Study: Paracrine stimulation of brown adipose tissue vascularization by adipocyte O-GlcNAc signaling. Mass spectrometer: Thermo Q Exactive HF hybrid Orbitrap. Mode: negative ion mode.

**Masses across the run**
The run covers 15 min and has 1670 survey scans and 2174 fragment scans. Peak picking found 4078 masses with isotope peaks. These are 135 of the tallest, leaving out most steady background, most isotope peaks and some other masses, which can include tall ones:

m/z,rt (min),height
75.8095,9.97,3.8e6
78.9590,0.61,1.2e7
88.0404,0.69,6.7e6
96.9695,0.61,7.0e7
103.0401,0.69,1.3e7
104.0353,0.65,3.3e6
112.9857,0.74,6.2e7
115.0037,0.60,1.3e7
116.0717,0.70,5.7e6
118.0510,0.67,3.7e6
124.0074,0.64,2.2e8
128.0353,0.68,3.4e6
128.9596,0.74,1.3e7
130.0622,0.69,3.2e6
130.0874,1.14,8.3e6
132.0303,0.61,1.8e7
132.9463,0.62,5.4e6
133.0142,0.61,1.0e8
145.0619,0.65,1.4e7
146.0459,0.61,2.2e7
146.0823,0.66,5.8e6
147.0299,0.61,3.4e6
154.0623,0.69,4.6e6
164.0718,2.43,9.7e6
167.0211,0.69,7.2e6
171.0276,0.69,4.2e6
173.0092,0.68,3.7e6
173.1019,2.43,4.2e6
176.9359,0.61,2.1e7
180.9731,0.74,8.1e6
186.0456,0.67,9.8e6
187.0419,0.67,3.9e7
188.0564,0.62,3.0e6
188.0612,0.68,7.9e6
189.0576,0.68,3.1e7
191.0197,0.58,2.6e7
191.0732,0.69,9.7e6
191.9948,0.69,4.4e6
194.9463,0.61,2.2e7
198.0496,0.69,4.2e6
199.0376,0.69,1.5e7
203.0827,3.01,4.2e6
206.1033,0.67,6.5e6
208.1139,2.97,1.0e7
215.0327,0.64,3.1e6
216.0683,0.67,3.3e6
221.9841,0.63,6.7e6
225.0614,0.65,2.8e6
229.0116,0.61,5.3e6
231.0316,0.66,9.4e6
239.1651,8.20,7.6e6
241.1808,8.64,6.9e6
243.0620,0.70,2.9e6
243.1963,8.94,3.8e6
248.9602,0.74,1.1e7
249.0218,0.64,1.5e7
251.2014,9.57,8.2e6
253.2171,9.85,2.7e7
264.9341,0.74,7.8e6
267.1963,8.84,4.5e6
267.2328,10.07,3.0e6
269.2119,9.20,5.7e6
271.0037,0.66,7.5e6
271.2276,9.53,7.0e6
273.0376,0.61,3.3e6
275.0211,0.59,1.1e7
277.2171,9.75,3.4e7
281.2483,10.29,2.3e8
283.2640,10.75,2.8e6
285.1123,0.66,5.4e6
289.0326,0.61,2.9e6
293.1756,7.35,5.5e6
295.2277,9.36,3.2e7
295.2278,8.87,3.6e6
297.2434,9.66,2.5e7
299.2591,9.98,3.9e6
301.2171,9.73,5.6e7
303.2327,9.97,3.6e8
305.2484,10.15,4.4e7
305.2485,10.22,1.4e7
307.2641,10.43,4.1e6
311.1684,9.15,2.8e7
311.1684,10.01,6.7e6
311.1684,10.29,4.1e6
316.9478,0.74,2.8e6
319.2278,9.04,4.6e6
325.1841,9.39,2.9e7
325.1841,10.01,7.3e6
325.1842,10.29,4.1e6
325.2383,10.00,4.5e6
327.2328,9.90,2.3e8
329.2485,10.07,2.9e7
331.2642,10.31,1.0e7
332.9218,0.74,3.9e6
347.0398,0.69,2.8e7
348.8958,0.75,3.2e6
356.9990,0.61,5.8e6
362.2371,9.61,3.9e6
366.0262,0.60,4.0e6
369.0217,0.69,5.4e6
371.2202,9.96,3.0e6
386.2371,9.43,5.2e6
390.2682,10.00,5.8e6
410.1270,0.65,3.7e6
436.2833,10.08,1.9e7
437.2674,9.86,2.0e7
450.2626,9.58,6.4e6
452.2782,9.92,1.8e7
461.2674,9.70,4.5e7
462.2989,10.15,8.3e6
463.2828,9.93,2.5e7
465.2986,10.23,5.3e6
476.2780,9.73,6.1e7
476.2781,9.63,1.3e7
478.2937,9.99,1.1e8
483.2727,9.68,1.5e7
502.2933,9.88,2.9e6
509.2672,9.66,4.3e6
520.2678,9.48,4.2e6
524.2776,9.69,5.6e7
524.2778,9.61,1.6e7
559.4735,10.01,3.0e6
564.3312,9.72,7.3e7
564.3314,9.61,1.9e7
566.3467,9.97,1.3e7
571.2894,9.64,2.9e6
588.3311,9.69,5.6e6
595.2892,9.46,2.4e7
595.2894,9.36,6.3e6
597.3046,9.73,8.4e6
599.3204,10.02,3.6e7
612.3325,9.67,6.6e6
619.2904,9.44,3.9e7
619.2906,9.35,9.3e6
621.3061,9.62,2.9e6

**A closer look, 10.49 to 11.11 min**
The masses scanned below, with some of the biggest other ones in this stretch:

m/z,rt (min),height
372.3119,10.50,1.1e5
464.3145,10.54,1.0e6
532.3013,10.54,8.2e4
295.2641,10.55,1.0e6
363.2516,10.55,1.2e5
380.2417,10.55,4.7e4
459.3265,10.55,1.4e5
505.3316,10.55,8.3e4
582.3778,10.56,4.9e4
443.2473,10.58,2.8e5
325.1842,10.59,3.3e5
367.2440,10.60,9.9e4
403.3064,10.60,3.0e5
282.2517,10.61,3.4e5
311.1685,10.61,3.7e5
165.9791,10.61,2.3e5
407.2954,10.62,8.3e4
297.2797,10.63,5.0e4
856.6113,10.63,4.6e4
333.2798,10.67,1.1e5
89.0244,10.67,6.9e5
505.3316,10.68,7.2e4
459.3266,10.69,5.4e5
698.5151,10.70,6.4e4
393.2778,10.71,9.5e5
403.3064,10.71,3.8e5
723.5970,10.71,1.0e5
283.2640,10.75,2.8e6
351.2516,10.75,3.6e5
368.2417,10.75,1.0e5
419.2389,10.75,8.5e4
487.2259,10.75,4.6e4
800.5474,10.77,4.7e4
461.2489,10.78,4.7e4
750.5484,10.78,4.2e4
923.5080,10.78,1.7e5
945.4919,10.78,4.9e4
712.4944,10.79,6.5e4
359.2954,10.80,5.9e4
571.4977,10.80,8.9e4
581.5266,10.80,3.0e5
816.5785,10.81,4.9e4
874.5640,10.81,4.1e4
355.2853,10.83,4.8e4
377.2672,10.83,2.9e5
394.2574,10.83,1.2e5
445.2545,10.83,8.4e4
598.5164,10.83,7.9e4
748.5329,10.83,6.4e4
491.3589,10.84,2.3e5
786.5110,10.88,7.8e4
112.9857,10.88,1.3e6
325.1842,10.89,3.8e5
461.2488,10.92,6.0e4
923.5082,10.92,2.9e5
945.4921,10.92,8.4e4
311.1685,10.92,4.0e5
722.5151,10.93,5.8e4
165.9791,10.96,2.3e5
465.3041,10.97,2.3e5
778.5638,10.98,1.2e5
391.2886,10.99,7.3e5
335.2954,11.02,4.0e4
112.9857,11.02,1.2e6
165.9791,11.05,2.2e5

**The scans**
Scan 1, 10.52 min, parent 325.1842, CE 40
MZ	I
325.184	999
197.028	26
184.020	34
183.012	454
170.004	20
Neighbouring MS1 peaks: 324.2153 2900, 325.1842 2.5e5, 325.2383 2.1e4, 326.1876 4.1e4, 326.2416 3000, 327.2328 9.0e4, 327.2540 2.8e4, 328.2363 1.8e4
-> Assigned product ions: 197.028 C9H9O3S-, 183.012 C8H7O3S-. Tentatively 4-dodecan-6-ylbenzenesulfonic acid, CCCCCCC(CCCCC)c1ccc(S(=O)(=O)O)cc1 or a related isomer (C18H30O3S, [M-H]-). (p = 0.52) Likely class: Benzene and substituted derivatives.

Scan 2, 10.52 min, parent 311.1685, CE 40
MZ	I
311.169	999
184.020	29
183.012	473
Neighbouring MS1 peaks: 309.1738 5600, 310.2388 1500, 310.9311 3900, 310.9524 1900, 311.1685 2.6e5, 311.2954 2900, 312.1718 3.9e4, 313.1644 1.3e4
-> C17H27O3S-; most likely C17H28O3S as [M-H]-. No structure assigned. (p = 0.99). Likely class: Benzene and substituted derivatives.
Possible structures for C17H28O3S [M-H]- (probability):
  4-undecan-3-ylbenzenesulfonic acid, CCCCCCCCC(CC)c1ccc(S(=O)(=O)O)cc1: 0.13
  4-undecan-6-ylbenzenesulfonic acid, CCCCCC(CCCCC)c1ccc(S(=O)(=O)O)cc1: 0.11
  C11-LAS, CCCCCCC(CCCC)c1ccc(S(=O)(=O)O)cc1: 0.07
  4-undecan-2-ylbenzenesulfonic acid, CCCCCCCCCC(C)c1ccc(S(=O)(=O)O)cc1: 0.07
  none of these: 0.62

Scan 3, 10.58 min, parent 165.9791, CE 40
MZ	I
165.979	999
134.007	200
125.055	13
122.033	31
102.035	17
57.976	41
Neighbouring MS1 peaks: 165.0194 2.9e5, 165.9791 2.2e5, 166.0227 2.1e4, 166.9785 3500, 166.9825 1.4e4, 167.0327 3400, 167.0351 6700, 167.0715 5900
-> C7H5NS2, seen as [M-H]-; assigned to 2-Mercaptobenzothiazole, Sc1nc2ccccc2s1. (p = 0.93). Likely class: Benzothiazoles.
Possible structures for C7H5NS2 [M-H]- (probability):
  2-Mercaptobenzothiazole, Sc1nc2ccccc2s1: 0.93
  none of these: 0.07

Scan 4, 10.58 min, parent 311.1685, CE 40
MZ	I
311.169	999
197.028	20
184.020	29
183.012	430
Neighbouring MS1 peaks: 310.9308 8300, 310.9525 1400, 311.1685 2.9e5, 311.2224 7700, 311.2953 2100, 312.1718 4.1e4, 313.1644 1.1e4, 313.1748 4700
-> Peaks explained: 197.028 C9H9O3S-, 183.012 C8H7O3S-. C17H27O3S-; most likely C17H28O3S as [M-H]-. No structure assigned. (p = 0.99). Likely class: Benzene and substituted derivatives.
Possible structures for C17H28O3S [M-H]- (probability):
  4-undecan-3-ylbenzenesulfonic acid, CCCCCCCCC(CC)c1ccc(S(=O)(=O)O)cc1: 0.13
  4-undecan-6-ylbenzenesulfonic acid, CCCCCC(CCCCC)c1ccc(S(=O)(=O)O)cc1: 0.11
  C11-LAS, CCCCCCC(CCCC)c1ccc(S(=O)(=O)O)cc1: 0.07
  4-undecan-2-ylbenzenesulfonic acid, CCCCCCCCCC(C)c1ccc(S(=O)(=O)O)cc1: 0.07
  none of these: 0.62

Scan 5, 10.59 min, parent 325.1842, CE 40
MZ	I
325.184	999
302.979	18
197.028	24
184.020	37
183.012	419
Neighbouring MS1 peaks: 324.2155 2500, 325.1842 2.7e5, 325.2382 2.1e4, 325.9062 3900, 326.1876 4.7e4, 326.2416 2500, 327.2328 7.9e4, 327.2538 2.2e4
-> Fragments: 197.028 C9H9O3S-, 183.012 C8H7O3S-. Tentatively 4-dodecan-6-ylbenzenesulfonic acid, CCCCCCC(CCCCC)c1ccc(S(=O)(=O)O)cc1 or a related isomer (C18H30O3S, [M-H]-). (p = 0.51) Likely class: Benzene and substituted derivatives.

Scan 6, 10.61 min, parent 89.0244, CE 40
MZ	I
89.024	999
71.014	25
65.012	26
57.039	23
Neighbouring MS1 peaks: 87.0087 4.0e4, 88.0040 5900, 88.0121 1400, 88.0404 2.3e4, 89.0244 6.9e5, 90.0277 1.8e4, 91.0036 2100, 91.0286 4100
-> Mass differences fit H2O to 71.014. C3H5O3-; most likely C3H6O3 as [M-H]-. No structure assigned.

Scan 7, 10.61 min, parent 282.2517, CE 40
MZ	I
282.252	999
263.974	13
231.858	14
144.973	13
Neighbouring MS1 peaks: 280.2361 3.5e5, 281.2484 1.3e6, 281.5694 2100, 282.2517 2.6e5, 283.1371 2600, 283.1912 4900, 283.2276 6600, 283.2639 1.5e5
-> Ion formula probably C18H33O2-. The selected precursor is its M+1 isotope peak.

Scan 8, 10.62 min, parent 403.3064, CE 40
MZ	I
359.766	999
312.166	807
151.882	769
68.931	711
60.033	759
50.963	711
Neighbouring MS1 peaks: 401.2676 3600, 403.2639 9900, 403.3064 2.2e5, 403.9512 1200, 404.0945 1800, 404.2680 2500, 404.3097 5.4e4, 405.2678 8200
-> Ion formula probably C22H43O6-. A better scan would help confirm this. Some main peaks are unassigned, so the spectrum may be mixed.

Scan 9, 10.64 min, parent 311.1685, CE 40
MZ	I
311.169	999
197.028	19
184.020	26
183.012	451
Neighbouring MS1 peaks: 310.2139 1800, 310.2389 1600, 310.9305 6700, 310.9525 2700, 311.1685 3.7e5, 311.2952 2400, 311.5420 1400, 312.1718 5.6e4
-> C17H27O3S-; most likely C17H28O3S as [M-H]-. No structure assigned. (p = 0.99). Likely class: Benzene and substituted derivatives.
Possible structures for C17H28O3S [M-H]- (probability):
  4-undecan-3-ylbenzenesulfonic acid, CCCCCCCCC(CC)c1ccc(S(=O)(=O)O)cc1: 0.13
  4-undecan-6-ylbenzenesulfonic acid, CCCCCC(CCCCC)c1ccc(S(=O)(=O)O)cc1: 0.11
  C11-LAS, CCCCCCC(CCCC)c1ccc(S(=O)(=O)O)cc1: 0.07
  4-undecan-2-ylbenzenesulfonic acid, CCCCCCCCCC(C)c1ccc(S(=O)(=O)O)cc1: 0.07
  none of these: 0.62

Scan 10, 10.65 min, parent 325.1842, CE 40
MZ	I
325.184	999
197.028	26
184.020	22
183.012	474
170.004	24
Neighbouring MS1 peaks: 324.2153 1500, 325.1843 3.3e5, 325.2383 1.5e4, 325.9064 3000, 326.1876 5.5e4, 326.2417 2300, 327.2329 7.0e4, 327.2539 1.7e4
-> Composition C18H29O3S-; not identified further. (p = 1.00) Likely class: Benzene and substituted derivatives.

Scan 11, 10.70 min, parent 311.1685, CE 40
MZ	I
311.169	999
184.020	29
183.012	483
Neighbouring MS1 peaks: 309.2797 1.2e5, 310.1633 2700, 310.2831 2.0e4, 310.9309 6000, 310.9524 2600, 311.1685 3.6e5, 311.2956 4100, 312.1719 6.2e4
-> C17H27O3S-; most likely C17H28O3S as [M-H]-. No structure assigned. (p = 0.99). Likely class: Benzene and substituted derivatives.
Possible structures for C17H28O3S [M-H]- (probability):
  4-undecan-3-ylbenzenesulfonic acid, CCCCCCCCC(CC)c1ccc(S(=O)(=O)O)cc1: 0.13
  4-undecan-6-ylbenzenesulfonic acid, CCCCCC(CCCCC)c1ccc(S(=O)(=O)O)cc1: 0.11
  C11-LAS, CCCCCCC(CCCC)c1ccc(S(=O)(=O)O)cc1: 0.07
  4-undecan-2-ylbenzenesulfonic acid, CCCCCCCCCC(C)c1ccc(S(=O)(=O)O)cc1: 0.07
  none of these: 0.62

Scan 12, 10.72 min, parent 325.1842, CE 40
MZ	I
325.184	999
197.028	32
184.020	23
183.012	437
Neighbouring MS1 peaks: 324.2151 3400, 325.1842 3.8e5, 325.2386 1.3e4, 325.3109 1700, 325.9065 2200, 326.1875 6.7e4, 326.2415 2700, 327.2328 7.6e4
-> Composition C18H29O3S-; not identified further. (p = 1.00) Likely class: Benzene and substituted derivatives.

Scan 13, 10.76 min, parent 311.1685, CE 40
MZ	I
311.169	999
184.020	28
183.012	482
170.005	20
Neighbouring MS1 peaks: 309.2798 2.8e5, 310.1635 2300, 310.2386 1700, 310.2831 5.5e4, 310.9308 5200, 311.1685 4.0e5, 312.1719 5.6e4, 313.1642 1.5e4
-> C17H27O3S-; most likely C17H28O3S as [M-H]-. No structure assigned. (p = 0.99). Likely class: Benzene and substituted derivatives.
Possible structures for C17H28O3S [M-H]- (probability):
  4-undecan-3-ylbenzenesulfonic acid, CCCCCCCCC(CC)c1ccc(S(=O)(=O)O)cc1: 0.13
  4-undecan-6-ylbenzenesulfonic acid, CCCCCC(CCCCC)c1ccc(S(=O)(=O)O)cc1: 0.11
  C11-LAS, CCCCCCC(CCCC)c1ccc(S(=O)(=O)O)cc1: 0.07
  4-undecan-2-ylbenzenesulfonic acid, CCCCCCCCCC(C)c1ccc(S(=O)(=O)O)cc1: 0.07
  none of these: 0.62

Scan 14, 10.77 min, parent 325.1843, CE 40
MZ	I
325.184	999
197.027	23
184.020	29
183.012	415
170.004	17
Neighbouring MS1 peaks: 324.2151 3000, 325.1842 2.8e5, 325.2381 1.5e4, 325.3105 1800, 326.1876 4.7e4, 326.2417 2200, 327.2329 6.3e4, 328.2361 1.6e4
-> Fragments: 197.027 C9H9O3S-, 183.012 C8H7O3S-. Composition C18H29O3S-; not identified further. (p = 1.00) Likely class: Benzene and substituted derivatives.

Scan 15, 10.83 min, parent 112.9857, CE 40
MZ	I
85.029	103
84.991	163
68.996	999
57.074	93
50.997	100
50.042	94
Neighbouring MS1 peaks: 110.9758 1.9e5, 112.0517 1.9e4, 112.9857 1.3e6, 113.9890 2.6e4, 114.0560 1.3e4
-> C2F3O2-; most likely C2HF3O2 as [M-H]-. No structure assigned. (p = 0.98). Likely class: Carboxylic acids and derivatives.
Possible structures for C2HF3O2 [M-H]- (probability):
  Trifluoroacetic acid, O=C(O)C(F)(F)F: 0.57
  none of these: 0.43

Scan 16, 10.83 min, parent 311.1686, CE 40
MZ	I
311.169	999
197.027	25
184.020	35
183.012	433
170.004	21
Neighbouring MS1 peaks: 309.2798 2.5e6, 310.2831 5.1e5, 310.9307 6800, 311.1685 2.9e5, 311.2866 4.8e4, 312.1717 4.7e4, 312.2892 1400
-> C17H27O3S-; most likely C17H28O3S as [M-H]-. No structure assigned. (p = 0.99). Likely class: Benzene and substituted derivatives.
Possible structures for C17H28O3S [M-H]- (probability):
  4-undecan-3-ylbenzenesulfonic acid, CCCCCCCCC(CC)c1ccc(S(=O)(=O)O)cc1: 0.13
  4-undecan-6-ylbenzenesulfonic acid, CCCCCC(CCCCC)c1ccc(S(=O)(=O)O)cc1: 0.11
  C11-LAS, CCCCCCC(CCCC)c1ccc(S(=O)(=O)O)cc1: 0.07
  4-undecan-2-ylbenzenesulfonic acid, CCCCCCCCCC(C)c1ccc(S(=O)(=O)O)cc1: 0.07
  none of these: 0.62

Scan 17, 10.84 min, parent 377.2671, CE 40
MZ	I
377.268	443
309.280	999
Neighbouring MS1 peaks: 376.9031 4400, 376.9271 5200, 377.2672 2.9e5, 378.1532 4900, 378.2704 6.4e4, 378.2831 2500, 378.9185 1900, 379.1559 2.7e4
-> Ion formula probably C21H38NaO4-. Another ion of the same compound would help confirm this. (p = 0.80)

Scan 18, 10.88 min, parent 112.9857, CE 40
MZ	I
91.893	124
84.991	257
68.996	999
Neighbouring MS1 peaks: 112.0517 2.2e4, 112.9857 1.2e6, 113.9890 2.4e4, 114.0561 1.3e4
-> C2F3O2-; most likely C2HF3O2 as [M-H]-. No structure assigned. (p = 0.98).
Possible structures for C2HF3O2 [M-H]- (probability):
  Trifluoroacetic acid, O=C(O)C(F)(F)F: 0.41
  2,2-difluoro-2-hydroxyacetyl fluoride, O=C(F)C(O)(F)F: 0.22
  none of these: 0.37

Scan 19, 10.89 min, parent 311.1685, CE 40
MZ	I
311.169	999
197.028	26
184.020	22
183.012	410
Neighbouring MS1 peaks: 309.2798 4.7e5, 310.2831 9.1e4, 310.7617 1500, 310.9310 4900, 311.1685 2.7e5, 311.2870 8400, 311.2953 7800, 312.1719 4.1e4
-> C17H27O3S-; most likely C17H28O3S as [M-H]-. No structure assigned. (p = 0.98). Likely class: Benzene and substituted derivatives.
Possible structures for C17H28O3S [M-H]- (probability):
  4-undecan-3-ylbenzenesulfonic acid, CCCCCCCCC(CC)c1ccc(S(=O)(=O)O)cc1: 0.13
  4-undecan-6-ylbenzenesulfonic acid, CCCCCC(CCCCC)c1ccc(S(=O)(=O)O)cc1: 0.11
  C11-LAS, CCCCCCC(CCCC)c1ccc(S(=O)(=O)O)cc1: 0.07
  4-undecan-2-ylbenzenesulfonic acid, CCCCCCCCCC(C)c1ccc(S(=O)(=O)O)cc1: 0.07
  none of these: 0.62

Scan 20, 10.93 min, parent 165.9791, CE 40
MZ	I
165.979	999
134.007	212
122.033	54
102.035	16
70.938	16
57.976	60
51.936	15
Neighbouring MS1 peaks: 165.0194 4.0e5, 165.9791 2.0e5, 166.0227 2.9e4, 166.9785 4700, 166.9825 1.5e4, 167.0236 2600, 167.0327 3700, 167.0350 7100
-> C7H5NS2, seen as [M-H]-; assigned to 2-Mercaptobenzothiazole, Sc1nc2ccccc2s1. (p = 0.93). Likely class: Benzothiazoles.
Possible structures for C7H5NS2 [M-H]- (probability):
  2-Mercaptobenzothiazole, Sc1nc2ccccc2s1: 0.93
  none of these: 0.07

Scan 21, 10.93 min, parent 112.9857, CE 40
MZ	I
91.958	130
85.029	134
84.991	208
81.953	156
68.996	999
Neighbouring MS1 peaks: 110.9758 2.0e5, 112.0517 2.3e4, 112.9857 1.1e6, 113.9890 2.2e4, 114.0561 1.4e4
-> C2F3O2-; most likely C2HF3O2 as [M-H]-. No structure assigned. (p = 0.98). Likely class: Carboxylic acids and derivatives.
Possible structures for C2HF3O2 [M-H]- (probability):
  Trifluoroacetic acid, O=C(O)C(F)(F)F: 0.57
  none of these: 0.43

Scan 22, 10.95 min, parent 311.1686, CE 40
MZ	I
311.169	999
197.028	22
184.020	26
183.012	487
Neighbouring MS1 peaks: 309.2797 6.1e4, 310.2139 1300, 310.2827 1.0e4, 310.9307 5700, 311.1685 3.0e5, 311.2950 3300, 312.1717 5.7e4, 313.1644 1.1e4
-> Fragment formulas: 197.028 C9H9O3S-, 183.012 C8H7O3S-. C17H27O3S-; most likely C17H28O3S as [M-H]-. No structure assigned. (p = 0.99). Likely class: Benzene and substituted derivatives.
Possible structures for C17H28O3S [M-H]- (probability):
  4-undecan-3-ylbenzenesulfonic acid, CCCCCCCCC(CC)c1ccc(S(=O)(=O)O)cc1: 0.13
  4-undecan-6-ylbenzenesulfonic acid, CCCCCC(CCCCC)c1ccc(S(=O)(=O)O)cc1: 0.11
  C11-LAS, CCCCCCC(CCCC)c1ccc(S(=O)(=O)O)cc1: 0.07
  4-undecan-2-ylbenzenesulfonic acid, CCCCCCCCCC(C)c1ccc(S(=O)(=O)O)cc1: 0.07
  none of these: 0.62

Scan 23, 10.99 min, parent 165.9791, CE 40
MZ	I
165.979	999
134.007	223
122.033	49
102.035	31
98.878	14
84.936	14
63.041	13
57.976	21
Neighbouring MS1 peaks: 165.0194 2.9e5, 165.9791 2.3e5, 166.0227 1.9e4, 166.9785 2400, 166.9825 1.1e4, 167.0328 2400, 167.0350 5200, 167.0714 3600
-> C7H5NS2, seen as [M-H]-; assigned to 2-Mercaptobenzothiazole, Sc1nc2ccccc2s1. (p = 0.93). Likely class: Benzothiazoles.
Possible structures for C7H5NS2 [M-H]- (probability):
  2-Mercaptobenzothiazole, Sc1nc2ccccc2s1: 0.93
  none of these: 0.07

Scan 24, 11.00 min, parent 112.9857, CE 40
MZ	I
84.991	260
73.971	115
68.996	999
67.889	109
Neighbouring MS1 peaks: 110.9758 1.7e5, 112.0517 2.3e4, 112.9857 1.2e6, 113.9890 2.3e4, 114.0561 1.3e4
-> C2F3O2-; most likely C2HF3O2 as [M-H]-. No structure assigned. (p = 0.99). Likely class: Carboxylic acids and derivatives.
Possible structures for C2HF3O2 [M-H]- (probability):
  Trifluoroacetic acid, O=C(O)C(F)(F)F: 0.41
  2,2-difluoro-2-hydroxyacetyl fluoride, O=C(F)C(O)(F)F: 0.22
  none of these: 0.37

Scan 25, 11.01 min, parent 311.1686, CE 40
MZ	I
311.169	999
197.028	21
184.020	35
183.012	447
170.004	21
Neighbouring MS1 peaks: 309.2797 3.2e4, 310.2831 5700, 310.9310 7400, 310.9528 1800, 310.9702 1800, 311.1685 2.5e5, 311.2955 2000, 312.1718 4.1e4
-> C17H27O3S-; most likely C17H28O3S as [M-H]-. No structure assigned. (p = 0.99). Likely class: Benzene and substituted derivatives.
Possible structures for C17H28O3S [M-H]- (probability):
  4-undecan-3-ylbenzenesulfonic acid, CCCCCCCCC(CC)c1ccc(S(=O)(=O)O)cc1: 0.13
  4-undecan-6-ylbenzenesulfonic acid, CCCCCC(CCCCC)c1ccc(S(=O)(=O)O)cc1: 0.11
  C11-LAS, CCCCCCC(CCCC)c1ccc(S(=O)(=O)O)cc1: 0.07
  4-undecan-2-ylbenzenesulfonic acid, CCCCCCCCCC(C)c1ccc(S(=O)(=O)O)cc1: 0.07
  none of these: 0.62

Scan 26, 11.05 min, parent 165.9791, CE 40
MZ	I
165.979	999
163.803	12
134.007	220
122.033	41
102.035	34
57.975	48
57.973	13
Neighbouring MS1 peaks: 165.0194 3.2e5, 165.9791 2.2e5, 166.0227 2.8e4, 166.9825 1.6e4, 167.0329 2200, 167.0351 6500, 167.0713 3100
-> C7H5NS2, seen as [M-H]-; assigned to 2-Mercaptobenzothiazole, Sc1nc2ccccc2s1. (p = 0.92). Likely class: Benzothiazoles.
Possible structures for C7H5NS2 [M-H]- (probability):
  2-Mercaptobenzothiazole, Sc1nc2ccccc2s1: 0.92
  none of these: 0.08

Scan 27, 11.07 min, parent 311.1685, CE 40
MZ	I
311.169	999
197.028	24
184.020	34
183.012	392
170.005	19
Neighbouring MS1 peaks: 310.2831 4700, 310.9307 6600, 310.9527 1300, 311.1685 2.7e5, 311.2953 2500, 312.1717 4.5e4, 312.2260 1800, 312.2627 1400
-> C17H27O3S-; most likely C17H28O3S as [M-H]-. No structure assigned. (p = 0.98). Likely class: Benzene and substituted derivatives.
Possible structures for C17H28O3S [M-H]- (probability):
  4-undecan-3-ylbenzenesulfonic acid, CCCCCCCCC(CC)c1ccc(S(=O)(=O)O)cc1: 0.13
  4-undecan-6-ylbenzenesulfonic acid, CCCCCC(CCCCC)c1ccc(S(=O)(=O)O)cc1: 0.11
  C11-LAS, CCCCCCC(CCCC)c1ccc(S(=O)(=O)O)cc1: 0.07
  4-undecan-2-ylbenzenesulfonic acid, CCCCCCCCCC(C)c1ccc(S(=O)(=O)O)cc1: 0.07
  none of these: 0.62

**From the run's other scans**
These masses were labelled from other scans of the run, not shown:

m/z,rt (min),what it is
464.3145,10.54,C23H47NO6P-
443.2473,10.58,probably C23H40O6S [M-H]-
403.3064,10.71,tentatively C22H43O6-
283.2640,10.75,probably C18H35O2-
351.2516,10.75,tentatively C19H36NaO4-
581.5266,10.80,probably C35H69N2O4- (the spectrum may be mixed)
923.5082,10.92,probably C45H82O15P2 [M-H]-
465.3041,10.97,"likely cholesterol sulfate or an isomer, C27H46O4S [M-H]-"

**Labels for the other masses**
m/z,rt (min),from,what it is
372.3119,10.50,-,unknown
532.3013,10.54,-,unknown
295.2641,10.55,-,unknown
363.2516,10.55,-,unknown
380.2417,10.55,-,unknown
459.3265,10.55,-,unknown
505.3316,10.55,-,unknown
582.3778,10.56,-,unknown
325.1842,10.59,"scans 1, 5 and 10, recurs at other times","tentatively 4-dodecan-6-ylbenzenesulfonic acid or an isomer, C18H30O3S [M-H]-, usually a lab contaminant (perhaps background, or a peak's tail)"
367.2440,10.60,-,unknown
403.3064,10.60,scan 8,tentatively C22H43O6- (the spectrum may be mixed)
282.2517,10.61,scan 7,perhaps an isotope peak of C18H33O2-
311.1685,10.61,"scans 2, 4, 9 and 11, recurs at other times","probably C17H28O3S [M-H]- (perhaps background, or a peak's tail)"
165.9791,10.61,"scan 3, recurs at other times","2-Mercaptobenzothiazole, C7H5NS2 [M-H]-, usually a lab contaminant (perhaps background, or a peak's tail)"
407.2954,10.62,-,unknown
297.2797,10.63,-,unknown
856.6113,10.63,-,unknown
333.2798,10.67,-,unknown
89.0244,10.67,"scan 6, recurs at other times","probably C3H6O3 [M-H]- (perhaps background, or a peak's tail)"
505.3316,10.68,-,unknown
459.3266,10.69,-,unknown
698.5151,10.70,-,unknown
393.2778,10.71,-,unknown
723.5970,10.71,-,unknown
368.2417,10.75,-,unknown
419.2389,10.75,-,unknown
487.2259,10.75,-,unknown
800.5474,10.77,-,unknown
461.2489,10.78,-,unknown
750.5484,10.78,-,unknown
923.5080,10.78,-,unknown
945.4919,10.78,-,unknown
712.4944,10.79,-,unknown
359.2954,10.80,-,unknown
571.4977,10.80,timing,probably [M+Cl]- of the molecule that gives 581.5266 (C34H68N2O2)
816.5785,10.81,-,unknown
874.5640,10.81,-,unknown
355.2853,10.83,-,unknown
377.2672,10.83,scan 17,tentatively C21H38NaO4-
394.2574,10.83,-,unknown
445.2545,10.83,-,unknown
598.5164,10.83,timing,probably [M+NO3]- of the molecule that gives 581.5266 (C34H68N2O2)
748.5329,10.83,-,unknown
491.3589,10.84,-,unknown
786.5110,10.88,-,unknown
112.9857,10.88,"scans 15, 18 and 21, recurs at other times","probably C2HF3O2 [M-H]- (perhaps background, or a peak's tail)"
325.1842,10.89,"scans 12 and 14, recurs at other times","C18H29O3S- (perhaps background, or a peak's tail)"
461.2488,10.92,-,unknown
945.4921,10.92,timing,probably [M+Na-2H]- of the molecule that gives 923.5082 (C45H82O15P2)
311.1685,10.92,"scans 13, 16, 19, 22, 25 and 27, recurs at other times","probably C17H28O3S [M-H]- (perhaps background, or a peak's tail)"
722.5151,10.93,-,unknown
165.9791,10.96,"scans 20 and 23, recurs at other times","2-Mercaptobenzothiazole, C7H5NS2 [M-H]-, usually a lab contaminant (perhaps background, or a peak's tail)"
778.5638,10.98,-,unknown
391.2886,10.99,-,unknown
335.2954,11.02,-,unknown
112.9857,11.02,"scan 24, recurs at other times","probably C2HF3O2 [M-H]- (perhaps background, or a peak's tail)"
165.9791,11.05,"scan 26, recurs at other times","2-Mercaptobenzothiazole, C7H5NS2 [M-H]-, usually a lab contaminant (perhaps background, or a peak's tail)"

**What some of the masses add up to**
- At 10.80 min, 3 masses probably come from one molecule, C34H68N2O2: 581.5266 [M+HCOO]-, 571.4977 [M+Cl]- and 598.5164 [M+NO3]-.
- At 10.92 min, 2 masses probably come from one molecule, C45H82O15P2: 923.5082 [M-H]- and 945.4921 [M+Na-2H]-.